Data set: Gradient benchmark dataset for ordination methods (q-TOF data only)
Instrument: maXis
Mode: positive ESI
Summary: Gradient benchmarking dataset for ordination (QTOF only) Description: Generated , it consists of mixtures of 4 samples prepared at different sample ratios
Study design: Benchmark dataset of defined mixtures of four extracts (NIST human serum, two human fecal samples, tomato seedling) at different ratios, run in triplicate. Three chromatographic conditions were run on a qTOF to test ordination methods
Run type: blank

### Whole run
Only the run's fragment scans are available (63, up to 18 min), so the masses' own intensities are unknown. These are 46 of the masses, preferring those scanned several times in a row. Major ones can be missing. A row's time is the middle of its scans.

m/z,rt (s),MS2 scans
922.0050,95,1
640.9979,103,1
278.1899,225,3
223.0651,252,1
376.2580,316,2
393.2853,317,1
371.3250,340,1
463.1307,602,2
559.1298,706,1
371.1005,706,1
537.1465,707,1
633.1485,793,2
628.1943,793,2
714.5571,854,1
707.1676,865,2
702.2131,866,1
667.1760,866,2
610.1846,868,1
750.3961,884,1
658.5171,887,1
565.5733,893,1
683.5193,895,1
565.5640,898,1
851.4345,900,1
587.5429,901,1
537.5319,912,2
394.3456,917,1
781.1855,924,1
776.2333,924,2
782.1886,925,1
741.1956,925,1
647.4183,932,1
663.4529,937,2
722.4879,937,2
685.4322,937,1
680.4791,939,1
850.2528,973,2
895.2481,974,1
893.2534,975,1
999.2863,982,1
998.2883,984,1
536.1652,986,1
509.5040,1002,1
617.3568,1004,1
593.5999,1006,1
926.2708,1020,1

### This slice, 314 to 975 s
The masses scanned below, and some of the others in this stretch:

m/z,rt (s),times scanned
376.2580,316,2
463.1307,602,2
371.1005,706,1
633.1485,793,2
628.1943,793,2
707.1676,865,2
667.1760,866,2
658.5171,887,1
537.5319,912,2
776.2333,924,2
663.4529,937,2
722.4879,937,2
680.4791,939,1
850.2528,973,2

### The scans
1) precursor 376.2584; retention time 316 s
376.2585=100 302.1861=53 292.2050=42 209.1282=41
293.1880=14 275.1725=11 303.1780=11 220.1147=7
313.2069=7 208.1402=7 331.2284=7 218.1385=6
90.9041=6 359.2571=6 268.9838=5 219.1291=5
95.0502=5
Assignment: Tentatively CC(C)(C)C(=O)Nc1cc(NC(=O)C(C)(C)C)cc(NC(=O)C(C)(C)C)c1 (C21H33N3O3, [M+H]+).
Possible structures for C21H33N3O3 [M+H]+ (probability): CC(C)(C)C(=O)Nc1cc(NC(=O)C(C)(C)C)cc(NC(=O)C(C)(C)C)c1 64%; N-[3,5-bis(2-methylbutanoylamino)phenyl]-2-methylbutanamide, CCC(C)C(=O)Nc1cc(NC(=O)C(C)CC)cc(NC(=O)C(C)CC)c1 4%; not listed 32%
Assigned peaks: 376.2585 C21H34N3O3+ (precursor); 302.1861 C17H24N3O2+ (loss of C4H10O); 275.1725 C16H23N2O2+ (loss of C5H11NO); 209.1282 C11H17N2O2+ (loss of C10H17NO); 95.0502 C6H7O+

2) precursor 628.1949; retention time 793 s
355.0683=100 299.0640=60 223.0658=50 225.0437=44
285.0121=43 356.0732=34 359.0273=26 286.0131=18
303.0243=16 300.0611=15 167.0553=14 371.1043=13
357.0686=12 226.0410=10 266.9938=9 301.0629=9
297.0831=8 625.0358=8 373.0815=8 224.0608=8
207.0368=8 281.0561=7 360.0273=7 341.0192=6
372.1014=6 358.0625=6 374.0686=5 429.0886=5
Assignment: Likely siloxane background ion. A better scan would help confirm this.

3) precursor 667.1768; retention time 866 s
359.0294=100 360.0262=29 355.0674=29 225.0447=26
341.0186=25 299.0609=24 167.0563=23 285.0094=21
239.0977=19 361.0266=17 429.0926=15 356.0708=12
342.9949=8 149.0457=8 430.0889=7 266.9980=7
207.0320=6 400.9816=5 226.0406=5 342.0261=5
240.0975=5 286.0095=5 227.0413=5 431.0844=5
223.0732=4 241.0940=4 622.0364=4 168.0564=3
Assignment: Likely siloxane background ion. A better scan would help confirm this.

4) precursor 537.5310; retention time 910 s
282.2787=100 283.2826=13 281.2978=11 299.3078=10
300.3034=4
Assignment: [M+H]+ of C34H68N2O2; a weak lead is N-[2-(hexadecanoylamino)ethyl]hexadecanamide, CCCCCCCCCCCCCCCC(=O)NCCNC(=O)CCCCCCCCCCCCCCC or something close to it. Class: Fatty Acyls.
Possible structures for C34H68N2O2 [M+H]+ (probability): N-[2-(hexadecanoylamino)ethyl]hexadecanamide, CCCCCCCCCCCCCCCC(=O)NCCNC(=O)CCCCCCCCCCCCCCC 49%; not listed 51%
Assigned peaks: 299.3078 C18H39N2O+; 282.2787 C18H36NO+; 281.2978 C18H37N2+

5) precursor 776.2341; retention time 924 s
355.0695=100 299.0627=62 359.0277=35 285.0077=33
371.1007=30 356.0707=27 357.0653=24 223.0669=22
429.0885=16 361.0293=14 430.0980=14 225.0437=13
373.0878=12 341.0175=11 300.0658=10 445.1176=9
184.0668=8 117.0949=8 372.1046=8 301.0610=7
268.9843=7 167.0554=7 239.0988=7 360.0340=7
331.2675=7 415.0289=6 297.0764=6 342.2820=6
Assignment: Likely siloxane background ion.

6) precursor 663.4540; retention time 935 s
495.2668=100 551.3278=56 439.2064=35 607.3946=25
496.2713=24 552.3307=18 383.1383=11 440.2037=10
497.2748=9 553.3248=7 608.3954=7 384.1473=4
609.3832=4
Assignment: Tentatively Tris(2,4-di-tert-butylphenyl)phosphate, CC(C)(C)c1ccc(OP(=O)(Oc2ccc(C(C)(C)C)cc2C(C)(C)C)Oc2ccc(C(C)(C)C)cc2C(C)(C)C)c(C(C)(C)C)c1 (C42H63O4P, [M+H]+). Class: Organic phosphoric acids and derivatives.
Possible structures for C42H63O4P [M+H]+ (probability): Tris(2,4-di-tert-butylphenyl)phosphate, CC(C)(C)c1ccc(OP(=O)(Oc2ccc(C(C)(C)C)cc2C(C)(C)C)Oc2ccc(C(C)(C)C)cc2C(C)(C)C)c(C(C)(C)C)c1 64%; not listed 36%
Assigned peaks: 607.3946 C38H56O4P+ (loss of C4H8); 551.3278 C34H48O4P+ (loss of C8H16); 495.2668 C30H40O4P+ (loss of C12H24); 439.2064 C26H32O4P+; 383.1383 C22H24O4P+

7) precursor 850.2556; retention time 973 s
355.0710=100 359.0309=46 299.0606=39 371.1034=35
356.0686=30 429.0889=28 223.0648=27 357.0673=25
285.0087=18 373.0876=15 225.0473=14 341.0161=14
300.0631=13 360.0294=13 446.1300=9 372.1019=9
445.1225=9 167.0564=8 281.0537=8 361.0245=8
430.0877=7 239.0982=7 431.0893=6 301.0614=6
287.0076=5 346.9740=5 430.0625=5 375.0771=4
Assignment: Likely siloxane background ion.

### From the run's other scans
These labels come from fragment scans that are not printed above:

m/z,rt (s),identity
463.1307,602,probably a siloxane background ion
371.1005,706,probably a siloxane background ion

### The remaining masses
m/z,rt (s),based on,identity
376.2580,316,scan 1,"tentatively CC(C)(C)C(=O)Nc1cc(NC(=O)C(C)(C)C)cc(NC(=O)C(C)(C)C)c1, C21H33N3O3 [M+H]+, usually a lab contaminant"
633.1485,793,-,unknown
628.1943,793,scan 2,probably a siloxane background ion
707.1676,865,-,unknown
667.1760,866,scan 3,probably a siloxane background ion
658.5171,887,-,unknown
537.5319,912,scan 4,"tentatively N-[2-(hexadecanoylamino)ethyl]hexadecanamide or an isomer, C34H68N2O2 [M+H]+, usually a lab contaminant"
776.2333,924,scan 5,probably a siloxane background ion
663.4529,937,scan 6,"tentatively Tris(2,4-di-tert-butylphenyl)phosphate, C42H63O4P [M+H]+, usually a lab contaminant"
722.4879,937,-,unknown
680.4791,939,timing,"probably [M+NH4]+ of the molecule that gives 663.4529 (tentatively Tris(2,4-di-tert-butylphenyl)phosphate), usually a lab contaminant"
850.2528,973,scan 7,probably a siloxane background ion

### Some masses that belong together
- At 937 s, 2 masses probably come from one molecule, tentatively Tris(2,4-di-tert-butylphenyl)phosphate (C42H63O4P), usually a lab contaminant: 663.4529 [M+H]+ and 680.4791 [M+NH4]+.